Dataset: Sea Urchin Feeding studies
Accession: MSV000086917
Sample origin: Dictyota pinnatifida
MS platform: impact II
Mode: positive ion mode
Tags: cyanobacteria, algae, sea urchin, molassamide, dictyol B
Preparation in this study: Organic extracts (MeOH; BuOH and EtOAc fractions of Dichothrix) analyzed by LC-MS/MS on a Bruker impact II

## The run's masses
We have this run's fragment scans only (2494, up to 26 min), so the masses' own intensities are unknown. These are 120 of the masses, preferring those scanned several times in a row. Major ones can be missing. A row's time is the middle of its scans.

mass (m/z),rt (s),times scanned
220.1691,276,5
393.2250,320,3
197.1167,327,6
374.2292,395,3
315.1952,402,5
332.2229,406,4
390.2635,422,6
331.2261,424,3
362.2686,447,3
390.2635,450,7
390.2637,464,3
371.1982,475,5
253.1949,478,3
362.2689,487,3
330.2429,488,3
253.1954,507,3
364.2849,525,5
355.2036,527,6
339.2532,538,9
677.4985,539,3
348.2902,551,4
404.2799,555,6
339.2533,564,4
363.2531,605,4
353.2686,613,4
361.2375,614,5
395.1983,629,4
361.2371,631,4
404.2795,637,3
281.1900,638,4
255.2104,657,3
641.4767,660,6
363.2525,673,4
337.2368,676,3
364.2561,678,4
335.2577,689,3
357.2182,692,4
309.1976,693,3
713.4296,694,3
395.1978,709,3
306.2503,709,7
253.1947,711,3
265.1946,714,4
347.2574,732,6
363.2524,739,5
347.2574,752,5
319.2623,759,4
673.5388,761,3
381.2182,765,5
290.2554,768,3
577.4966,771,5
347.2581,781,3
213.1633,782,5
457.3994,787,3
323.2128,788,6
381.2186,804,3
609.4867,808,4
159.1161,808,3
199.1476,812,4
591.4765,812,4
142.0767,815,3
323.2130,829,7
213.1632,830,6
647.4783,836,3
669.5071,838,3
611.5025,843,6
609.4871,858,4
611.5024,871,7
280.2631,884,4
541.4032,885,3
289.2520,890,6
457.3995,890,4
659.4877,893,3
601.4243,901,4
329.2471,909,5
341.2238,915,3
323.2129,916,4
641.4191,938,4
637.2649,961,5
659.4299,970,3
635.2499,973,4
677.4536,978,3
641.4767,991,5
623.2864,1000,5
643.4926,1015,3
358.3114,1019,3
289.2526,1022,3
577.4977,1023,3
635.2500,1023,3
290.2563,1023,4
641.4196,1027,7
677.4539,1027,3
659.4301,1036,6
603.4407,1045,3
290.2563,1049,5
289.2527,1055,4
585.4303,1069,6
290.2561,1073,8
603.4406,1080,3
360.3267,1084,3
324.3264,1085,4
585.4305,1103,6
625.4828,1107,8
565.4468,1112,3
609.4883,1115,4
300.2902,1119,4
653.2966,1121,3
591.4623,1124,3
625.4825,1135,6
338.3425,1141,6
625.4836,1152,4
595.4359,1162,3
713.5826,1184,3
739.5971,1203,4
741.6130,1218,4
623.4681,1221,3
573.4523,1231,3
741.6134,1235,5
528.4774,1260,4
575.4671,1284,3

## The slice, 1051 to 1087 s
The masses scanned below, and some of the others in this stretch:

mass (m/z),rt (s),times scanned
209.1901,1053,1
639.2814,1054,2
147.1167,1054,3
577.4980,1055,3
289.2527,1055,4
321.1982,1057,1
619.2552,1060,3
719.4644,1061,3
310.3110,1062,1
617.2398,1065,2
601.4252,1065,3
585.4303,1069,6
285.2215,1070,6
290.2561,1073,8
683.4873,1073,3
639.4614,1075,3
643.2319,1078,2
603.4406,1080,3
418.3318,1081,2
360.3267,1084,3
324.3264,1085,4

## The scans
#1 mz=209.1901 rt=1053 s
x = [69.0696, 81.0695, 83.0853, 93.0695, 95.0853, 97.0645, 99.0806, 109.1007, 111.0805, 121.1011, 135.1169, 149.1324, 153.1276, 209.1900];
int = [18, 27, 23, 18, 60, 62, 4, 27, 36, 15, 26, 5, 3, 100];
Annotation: Ion formula C14H25O+; adduct and structure open. (p = 1.00).
Fragment ions:
  m/z 69.0696 C5H9+
  m/z 81.0695 C6H9+
  m/z 83.0853 C6H11+
  m/z 93.0695 C7H9+
  m/z 95.0853 C7H11+
  m/z 97.0645 C6H9O+
  m/z 99.0806 C6H11O+
  m/z 109.1007 C8H13+
  m/z 111.0805 C7H11O+ (loss of C7H14)
  m/z 135.1169 C10H15+ (loss of C4H10O)
  m/z 149.1324 C11H17+ (loss of C3H8O)
  m/z 153.1276 C10H17O+ (loss of C4H8)
  m/z 209.1900 C14H25O+ precursor

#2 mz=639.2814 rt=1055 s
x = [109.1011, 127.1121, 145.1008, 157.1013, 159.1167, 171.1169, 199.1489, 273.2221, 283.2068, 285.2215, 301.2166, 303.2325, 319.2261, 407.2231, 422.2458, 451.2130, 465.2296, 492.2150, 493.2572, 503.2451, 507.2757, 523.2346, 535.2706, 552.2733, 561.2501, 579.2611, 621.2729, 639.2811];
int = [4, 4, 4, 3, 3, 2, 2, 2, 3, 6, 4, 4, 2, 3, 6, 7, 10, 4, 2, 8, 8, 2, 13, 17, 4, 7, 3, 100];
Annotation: Neutral losses: C2H4O2 to 579.2611. By mass alone: 109.1011 C8H13+. Ranked ion formulas (unconfirmed): C32H47O11S+, score 0.12; C35H44ClN2O7+, score 0.11. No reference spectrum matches.

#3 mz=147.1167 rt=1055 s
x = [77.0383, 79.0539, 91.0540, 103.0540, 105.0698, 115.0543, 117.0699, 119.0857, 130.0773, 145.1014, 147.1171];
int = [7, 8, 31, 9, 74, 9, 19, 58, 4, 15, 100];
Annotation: Ion formula C11H15+; adduct and structure open. (p = 1.00).
Fragment ions:
  m/z 77.0383 C6H5+ (loss of C5H10)
  m/z 79.0539 C6H7+ (loss of C5H8)
  m/z 91.0540 C7H7+ (loss of C4H8)
  m/z 103.0540 C8H7+ (loss of C3H8)
  m/z 105.0698 C8H9+ (loss of C3H6)
  m/z 117.0699 C9H9+ (loss of C2H6)
  m/z 119.0857 C9H11+ (loss of C2H4)

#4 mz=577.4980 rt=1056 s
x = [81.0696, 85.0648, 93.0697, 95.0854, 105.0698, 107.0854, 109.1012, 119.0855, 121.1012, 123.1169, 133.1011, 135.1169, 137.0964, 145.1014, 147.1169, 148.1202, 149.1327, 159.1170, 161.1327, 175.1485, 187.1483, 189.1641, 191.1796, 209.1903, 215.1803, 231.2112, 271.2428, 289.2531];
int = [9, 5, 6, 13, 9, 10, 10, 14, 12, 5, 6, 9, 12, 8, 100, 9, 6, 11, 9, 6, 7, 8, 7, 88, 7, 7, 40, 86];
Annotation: Ion formula probably C40H65O2+. (p = 0.78).
Fragment ions:
  m/z 81.0696 C6H9+
  m/z 85.0648 C5H9O+
  m/z 93.0697 C7H9+
  m/z 95.0854 C7H11+
  m/z 105.0698 C8H9+
  m/z 107.0854 C8H11+
  m/z 109.1012 C8H13+
  m/z 119.0855 C9H11+
  m/z 123.1169 C9H15+
  m/z 135.1169 C10H15+
  m/z 137.0964 C9H13O+
  m/z 149.1327 C11H17+
  m/z 161.1327 C12H17+
  m/z 175.1485 C13H19+
  m/z 189.1641 C14H21+
  m/z 191.1796 C14H23+
  m/z 209.1903 C14H25O+
  m/z 231.2112 C17H27+
  m/z 289.2531 C20H33O+

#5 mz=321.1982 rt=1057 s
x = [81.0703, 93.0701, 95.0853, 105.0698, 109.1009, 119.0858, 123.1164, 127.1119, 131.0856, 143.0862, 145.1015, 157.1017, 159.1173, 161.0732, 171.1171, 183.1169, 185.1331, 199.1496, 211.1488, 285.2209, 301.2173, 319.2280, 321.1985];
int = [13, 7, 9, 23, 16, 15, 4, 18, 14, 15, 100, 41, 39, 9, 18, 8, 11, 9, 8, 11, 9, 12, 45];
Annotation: Neutral losses: HCl to 285.2209. By mass alone: 119.0858 C9H11+, 109.1009 C8H13+, 105.0698 C8H9+, 95.0853 C7H11+, 93.0701 C7H9+, 81.0703 C6H9+. No confident formula. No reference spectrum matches.

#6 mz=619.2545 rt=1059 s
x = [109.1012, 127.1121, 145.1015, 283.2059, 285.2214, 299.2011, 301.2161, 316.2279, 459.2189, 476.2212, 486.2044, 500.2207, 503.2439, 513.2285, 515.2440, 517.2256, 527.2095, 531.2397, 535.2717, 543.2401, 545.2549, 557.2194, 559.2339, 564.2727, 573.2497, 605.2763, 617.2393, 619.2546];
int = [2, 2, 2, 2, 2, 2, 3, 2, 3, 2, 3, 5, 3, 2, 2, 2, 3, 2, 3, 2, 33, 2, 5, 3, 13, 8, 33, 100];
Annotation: Neutral losses: CH2O2 to 573.2497, C2H4O2 to 559.2339, C2H2O3 to 545.2549. By mass alone: 109.1012 C8H13+. No confident formula. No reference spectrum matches.

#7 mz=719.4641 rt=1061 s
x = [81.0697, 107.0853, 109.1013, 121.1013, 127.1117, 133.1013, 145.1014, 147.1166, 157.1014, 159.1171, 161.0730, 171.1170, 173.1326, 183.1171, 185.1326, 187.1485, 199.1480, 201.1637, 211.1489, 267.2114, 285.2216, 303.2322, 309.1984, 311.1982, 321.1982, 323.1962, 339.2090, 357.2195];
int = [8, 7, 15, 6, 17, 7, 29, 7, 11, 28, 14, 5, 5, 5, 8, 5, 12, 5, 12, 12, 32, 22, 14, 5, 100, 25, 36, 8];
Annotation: By mass alone: 109.1013 C8H13+, 107.0853 C8H11+, 81.0697 C6H9+. No confident formula. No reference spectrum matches.

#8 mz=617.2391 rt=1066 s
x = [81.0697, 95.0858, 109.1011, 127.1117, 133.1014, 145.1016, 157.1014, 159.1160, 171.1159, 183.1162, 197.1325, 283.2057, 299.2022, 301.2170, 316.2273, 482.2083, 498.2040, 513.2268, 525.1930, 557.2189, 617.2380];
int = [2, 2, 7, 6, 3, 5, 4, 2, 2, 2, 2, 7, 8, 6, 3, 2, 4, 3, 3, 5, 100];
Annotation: Neutral losses: C2H4O2 to 557.2189. By mass alone: 109.1011 C8H13+, 95.0858 C7H11+, 81.0697 C6H9+. No confident formula. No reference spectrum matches.

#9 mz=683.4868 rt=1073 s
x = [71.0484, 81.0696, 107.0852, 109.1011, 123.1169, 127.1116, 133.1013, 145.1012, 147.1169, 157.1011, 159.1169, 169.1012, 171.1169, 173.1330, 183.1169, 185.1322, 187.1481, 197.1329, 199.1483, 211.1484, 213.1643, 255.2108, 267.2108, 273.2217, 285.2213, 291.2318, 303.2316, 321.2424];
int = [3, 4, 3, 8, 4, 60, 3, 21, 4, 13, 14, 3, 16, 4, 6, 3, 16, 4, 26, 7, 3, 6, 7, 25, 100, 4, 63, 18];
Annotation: Ranked ion formulas (unconfirmed): C42H67O7+, score 0.75. Top candidate: [M+H]+ of C42H66O7. If C42H67O7+: fragments: 321.2424 C20H33O3+, 303.2316 C20H31O2+, 291.2318 C19H31O2+, 285.2213 C20H29O+, 273.2217 C19H29O+, 267.2108 C20H27+, 255.2108 C19H27+, 123.1169 C9H15+, 109.1011 C8H13+, 81.0696 C6H9+. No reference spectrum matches.

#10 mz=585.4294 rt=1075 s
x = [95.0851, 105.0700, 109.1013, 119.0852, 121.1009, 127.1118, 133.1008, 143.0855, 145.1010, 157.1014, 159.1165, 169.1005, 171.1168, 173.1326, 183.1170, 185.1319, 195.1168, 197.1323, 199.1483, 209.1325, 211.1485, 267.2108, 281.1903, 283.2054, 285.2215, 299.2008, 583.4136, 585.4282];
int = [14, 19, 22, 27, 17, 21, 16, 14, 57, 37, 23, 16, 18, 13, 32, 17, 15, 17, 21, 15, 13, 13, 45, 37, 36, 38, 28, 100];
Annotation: C40H57O3+; most likely C40H56O3 as [M+H]+. No structure assigned. (p = 0.74). Likely class: Prenol lipids.
Fragment ions:
  m/z 95.0851 C7H11+
  m/z 105.0700 C8H9+
  m/z 109.1013 C8H13+
  m/z 119.0852 C9H11+
  m/z 195.1168 C15H15+
  m/z 209.1325 C16H17+
  m/z 267.2108 C20H27+
  m/z 281.1903 C20H25O+
  m/z 283.2054 C20H27O+
  m/z 285.2215 C20H29O+
  m/z 299.2008 C20H27O2+
  m/z 585.4282 C40H57O3+ precursor
Possible structures for C40H56O3 [M+H]+ (probability):
  capsanthin, CC(C=CC=C(C)C=CC(=O)C1(C)CC(O)CC1(C)C)=CC=CC=C(C)C=CC=C(C)C=CC1=C(C)CC(O)CC1(C)C (0.15)
  Lutein 5,6-epoxide, CC(C=CC=C(C)C=CC1C(C)=CC(O)CC1(C)C)=CC=CC=C(C)C=CC=C(C)C=CC12OC1(C)CC(O)CC2(C)C (0.14)
  Flavoxanthin, CC(C=CC=C(C)C=CC1C(C)=CC(O)CC1(C)C)=CC=CC=C(C)C=CC=C(C)C1C=C2C(C)(C)CC(O)CC2(C)O1 (0.04)
  not listed (0.67)

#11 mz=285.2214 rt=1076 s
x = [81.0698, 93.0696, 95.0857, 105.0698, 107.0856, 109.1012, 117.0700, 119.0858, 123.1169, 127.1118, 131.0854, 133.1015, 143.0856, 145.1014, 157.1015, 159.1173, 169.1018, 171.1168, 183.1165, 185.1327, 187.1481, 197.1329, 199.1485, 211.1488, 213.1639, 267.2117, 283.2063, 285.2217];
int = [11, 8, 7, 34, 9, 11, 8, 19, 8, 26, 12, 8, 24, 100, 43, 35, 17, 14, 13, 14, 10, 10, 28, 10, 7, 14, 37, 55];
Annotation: Ion formula C20H29O+; adduct and structure open. (p = 1.00).
Fragment ions:
  m/z 81.0698 C6H9+
  m/z 93.0696 C7H9+
  m/z 95.0857 C7H11+
  m/z 105.0698 C8H9+
  m/z 107.0856 C8H11+
  m/z 109.1012 C8H13+
  m/z 117.0700 C9H9+
  m/z 119.0858 C9H11+
  m/z 123.1169 C9H15+
  m/z 213.1639 C16H21+ (loss of C4H8O)
  m/z 285.2217 C20H29O+ precursor

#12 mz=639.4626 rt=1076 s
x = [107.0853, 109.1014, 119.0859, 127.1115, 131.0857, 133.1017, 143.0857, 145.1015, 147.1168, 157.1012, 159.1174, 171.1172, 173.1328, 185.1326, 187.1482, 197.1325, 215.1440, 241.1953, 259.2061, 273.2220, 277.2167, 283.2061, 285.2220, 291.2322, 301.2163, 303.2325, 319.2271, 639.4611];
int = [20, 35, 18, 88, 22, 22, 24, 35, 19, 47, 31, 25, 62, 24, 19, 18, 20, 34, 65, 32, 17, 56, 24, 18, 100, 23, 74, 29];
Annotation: By mass alone: 119.0859 C9H11+, 109.1014 C8H13+, 107.0853 C8H11+. No confident formula. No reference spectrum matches.

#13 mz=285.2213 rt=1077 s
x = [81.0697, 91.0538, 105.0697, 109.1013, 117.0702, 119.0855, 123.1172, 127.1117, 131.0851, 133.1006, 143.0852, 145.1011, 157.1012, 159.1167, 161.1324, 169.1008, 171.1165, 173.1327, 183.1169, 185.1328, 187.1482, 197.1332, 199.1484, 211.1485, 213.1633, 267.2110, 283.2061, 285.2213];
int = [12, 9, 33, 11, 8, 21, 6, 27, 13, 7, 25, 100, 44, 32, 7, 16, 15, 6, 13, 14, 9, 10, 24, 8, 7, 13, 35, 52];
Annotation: Ion formula C20H29O+; adduct and structure open. (p = 1.00).
Fragment ions:
  m/z 81.0697 C6H9+
  m/z 91.0538 C7H7+
  m/z 105.0697 C8H9+
  m/z 109.1013 C8H13+
  m/z 117.0702 C9H9+
  m/z 119.0855 C9H11+
  m/z 123.1172 C9H15+
  m/z 161.1324 C12H17+
  m/z 213.1633 C16H21+ (loss of C4H8O)
  m/z 267.2110 C20H27+ (loss of H2O)
  m/z 285.2213 C20H29O+ precursor

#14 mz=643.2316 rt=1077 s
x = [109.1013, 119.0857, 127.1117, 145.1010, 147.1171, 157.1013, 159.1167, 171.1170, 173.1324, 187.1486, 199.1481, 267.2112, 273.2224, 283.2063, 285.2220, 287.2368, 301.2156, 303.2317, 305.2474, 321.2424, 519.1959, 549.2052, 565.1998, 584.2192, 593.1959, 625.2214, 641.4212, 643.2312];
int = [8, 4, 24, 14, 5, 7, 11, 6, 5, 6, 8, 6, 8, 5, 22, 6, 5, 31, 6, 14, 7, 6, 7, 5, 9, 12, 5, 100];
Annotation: Neutral losses: H2O to 625.2214. Ranked ion formulas (unconfirmed): C40H35O8+, score 0.78. Top candidate: [M+H]+ of C40H34O8. If C40H35O8+: fragment formulas: 625.2214 C40H33O7+, 593.1959 C39H29O6+, 565.1998 C38H29O5+, 549.2052 C38H29O4+, 519.1959 C37H27O3+, 119.0857 C9H11+, 109.1013 C8H13+. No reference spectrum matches.

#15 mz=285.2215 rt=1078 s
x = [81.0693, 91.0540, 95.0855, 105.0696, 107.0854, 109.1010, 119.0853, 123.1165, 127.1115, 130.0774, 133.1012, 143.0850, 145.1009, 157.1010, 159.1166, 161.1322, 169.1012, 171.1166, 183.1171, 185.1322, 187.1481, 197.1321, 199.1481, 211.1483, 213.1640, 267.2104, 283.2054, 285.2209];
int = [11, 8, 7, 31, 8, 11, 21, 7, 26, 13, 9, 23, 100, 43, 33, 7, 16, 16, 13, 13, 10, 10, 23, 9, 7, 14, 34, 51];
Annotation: Ion formula C20H29O+; adduct and structure open. (p = 1.00).
Fragment ions:
  m/z 81.0693 C6H9+
  m/z 91.0540 C7H7+
  m/z 95.0855 C7H11+
  m/z 105.0696 C8H9+
  m/z 107.0854 C8H11+
  m/z 109.1010 C8H13+
  m/z 119.0853 C9H11+
  m/z 123.1165 C9H15+
  m/z 130.0774 C10H10+•
  m/z 161.1322 C12H17+
  m/z 213.1640 C16H21+ (loss of C4H8O)
  m/z 267.2104 C20H27+ (loss of H2O)
  m/z 285.2209 C20H29O+ precursor

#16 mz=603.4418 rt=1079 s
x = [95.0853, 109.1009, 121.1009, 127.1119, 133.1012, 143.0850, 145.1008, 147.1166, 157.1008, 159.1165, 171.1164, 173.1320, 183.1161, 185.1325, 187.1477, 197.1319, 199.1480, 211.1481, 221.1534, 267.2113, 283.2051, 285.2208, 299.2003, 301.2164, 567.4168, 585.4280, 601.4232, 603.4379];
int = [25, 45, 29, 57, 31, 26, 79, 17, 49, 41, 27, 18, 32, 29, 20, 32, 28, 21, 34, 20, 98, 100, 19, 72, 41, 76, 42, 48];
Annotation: Ion formula C40H59O4+; adduct and structure open. (p = 0.99). Likely class: Prenol lipids.
Fragment ions:
  m/z 95.0853 C7H11+
  m/z 109.1009 C8H13+
  m/z 221.1534 C14H21O2+
  m/z 267.2113 C20H27+
  m/z 283.2051 C20H27O+
  m/z 285.2208 C20H29O+
  m/z 299.2003 C20H27O2+
  m/z 301.2164 C20H29O2+
  m/z 567.4168 C40H55O2+ (loss of 2 H2O)
  m/z 585.4280 C40H57O3+ (loss of H2O)
  m/z 603.4379 C40H59O4+ precursor

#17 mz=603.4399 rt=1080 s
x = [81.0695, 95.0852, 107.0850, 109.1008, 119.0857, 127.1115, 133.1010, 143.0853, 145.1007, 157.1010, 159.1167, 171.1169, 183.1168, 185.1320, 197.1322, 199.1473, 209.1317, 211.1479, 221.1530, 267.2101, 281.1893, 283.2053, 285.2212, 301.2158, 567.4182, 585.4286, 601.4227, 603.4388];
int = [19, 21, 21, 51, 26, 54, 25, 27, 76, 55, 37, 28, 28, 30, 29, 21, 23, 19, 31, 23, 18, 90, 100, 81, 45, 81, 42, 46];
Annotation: Ion formula C40H59O4+; adduct and structure open. (p = 0.99).
Fragment ions:
  m/z 81.0695 C6H9+
  m/z 95.0852 C7H11+
  m/z 107.0850 C8H11+
  m/z 109.1008 C8H13+
  m/z 119.0857 C9H11+
  m/z 209.1317 C16H17+
  m/z 221.1530 C14H21O2+
  m/z 267.2101 C20H27+
  m/z 281.1893 C20H25O+
  m/z 283.2053 C20H27O+
  m/z 285.2212 C20H29O+
  m/z 301.2158 C20H29O2+
  m/z 567.4182 C40H55O2+ (loss of 2 H2O)
  m/z 585.4286 C40H57O3+ (loss of H2O)
  m/z 603.4388 C40H59O4+ precursor

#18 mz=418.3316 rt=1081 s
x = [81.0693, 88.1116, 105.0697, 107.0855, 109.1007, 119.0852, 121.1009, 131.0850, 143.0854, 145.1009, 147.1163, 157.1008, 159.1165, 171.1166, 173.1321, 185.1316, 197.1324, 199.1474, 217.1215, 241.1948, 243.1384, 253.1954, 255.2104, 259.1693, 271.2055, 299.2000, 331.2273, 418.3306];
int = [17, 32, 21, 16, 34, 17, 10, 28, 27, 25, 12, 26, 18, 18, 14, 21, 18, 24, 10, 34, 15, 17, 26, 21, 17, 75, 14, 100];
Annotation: Ranked ion formulas (unconfirmed): C26H44NO3+, score 0.78. If C26H44NO3+: peaks explained: 331.2273 C21H31O3+, 271.2055 C19H27O+, 259.1693 C17H23O2+, 255.2104 C19H27+, 241.1948 C18H25+, 217.1215 C14H17O2+, 119.0852 C9H11+, 109.1007 C8H13+, 107.0855 C8H11+, 105.0697 C8H9+, 88.1116 C5H14N+, 81.0693 C6H9+. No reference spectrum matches.

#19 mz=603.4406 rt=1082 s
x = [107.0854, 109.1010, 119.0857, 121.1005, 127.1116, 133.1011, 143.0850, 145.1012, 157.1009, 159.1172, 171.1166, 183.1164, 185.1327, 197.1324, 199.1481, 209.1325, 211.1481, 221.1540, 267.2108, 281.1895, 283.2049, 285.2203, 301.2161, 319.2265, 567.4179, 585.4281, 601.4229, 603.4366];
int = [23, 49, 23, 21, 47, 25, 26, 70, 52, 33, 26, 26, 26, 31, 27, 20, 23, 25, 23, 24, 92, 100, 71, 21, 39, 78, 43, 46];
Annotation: Ion formula C40H59O4+; adduct and structure open. (p = 0.99). Likely class: Prenol lipids.
Fragment ions:
  m/z 107.0854 C8H11+
  m/z 109.1010 C8H13+
  m/z 119.0857 C9H11+
  m/z 209.1325 C16H17+
  m/z 221.1540 C14H21O2+
  m/z 267.2108 C20H27+
  m/z 281.1895 C20H25O+
  m/z 283.2049 C20H27O+
  m/z 285.2203 C20H29O+
  m/z 301.2161 C20H29O2+
  m/z 319.2265 C20H31O3+
  m/z 567.4179 C40H55O2+ (loss of 2 H2O)
  m/z 585.4281 C40H57O3+ (loss of H2O)
  m/z 603.4366 C40H59O4+ precursor

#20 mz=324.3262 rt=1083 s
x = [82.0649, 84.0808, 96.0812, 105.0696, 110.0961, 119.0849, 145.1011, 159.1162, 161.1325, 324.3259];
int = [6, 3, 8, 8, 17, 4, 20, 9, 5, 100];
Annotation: Ion C21H42NO+; neutral C21H41NO, RDBE 2; structure open.
Fragment ions:
  m/z 82.0649 C5H8N+
  m/z 84.0808 C5H10N+
  m/z 96.0812 C6H10N+
  m/z 105.0696 C8H9+
  m/z 110.0961 C7H12N+
  m/z 119.0849 C9H11+
  m/z 161.1325 C12H17+
  m/z 324.3259 C21H42NO+ precursor

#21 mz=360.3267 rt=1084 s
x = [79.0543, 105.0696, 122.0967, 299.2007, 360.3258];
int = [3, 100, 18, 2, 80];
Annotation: C24H42NO+; most likely C24H41NO as [M+H]+. No structure assigned. (p = 0.99). Likely class: Fatty Acyls.
Fragment ions:
  m/z 105.0696 C8H9+
  m/z 122.0967 C8H12N+
  m/z 360.3258 C24H42NO+ precursor

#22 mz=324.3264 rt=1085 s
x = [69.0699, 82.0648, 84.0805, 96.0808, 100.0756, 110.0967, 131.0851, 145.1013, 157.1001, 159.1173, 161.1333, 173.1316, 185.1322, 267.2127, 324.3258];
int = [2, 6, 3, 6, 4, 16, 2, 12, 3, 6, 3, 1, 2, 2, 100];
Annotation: Ranked ion formulas (unconfirmed): C21H42NO+, score 0.74. Top candidate: [M+H]+ of C21H41NO. If C21H42NO+: peaks explained: 110.0967 C7H12N+, 100.0756 C5H10NO+, 96.0808 C6H10N+, 84.0805 C5H10N+, 82.0648 C5H8N+, 69.0699 C5H9+. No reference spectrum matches.

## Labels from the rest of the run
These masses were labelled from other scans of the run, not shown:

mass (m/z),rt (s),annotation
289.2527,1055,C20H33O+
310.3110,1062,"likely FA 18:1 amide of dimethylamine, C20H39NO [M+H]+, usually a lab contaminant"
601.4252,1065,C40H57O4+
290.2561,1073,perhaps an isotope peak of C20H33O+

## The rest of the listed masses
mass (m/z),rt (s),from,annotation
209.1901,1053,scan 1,C14H25O+
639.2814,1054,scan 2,unknown
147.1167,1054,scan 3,C11H15+
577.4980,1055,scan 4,tentatively C40H65O2+
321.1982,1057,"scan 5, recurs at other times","unknown (perhaps background, or a peak's tail)"
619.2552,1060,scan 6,unknown
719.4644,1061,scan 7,unknown
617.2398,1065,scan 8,unknown
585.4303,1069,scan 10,probably C40H56O3 [M+H]+
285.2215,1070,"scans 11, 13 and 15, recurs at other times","C20H29O+ (perhaps background, or a peak's tail)"
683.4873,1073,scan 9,unknown
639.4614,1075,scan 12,unknown
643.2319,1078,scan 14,unknown
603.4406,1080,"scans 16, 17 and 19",C40H59O4+
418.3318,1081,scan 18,unknown
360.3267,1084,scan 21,probably C24H41NO [M+H]+
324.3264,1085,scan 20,C21H42NO+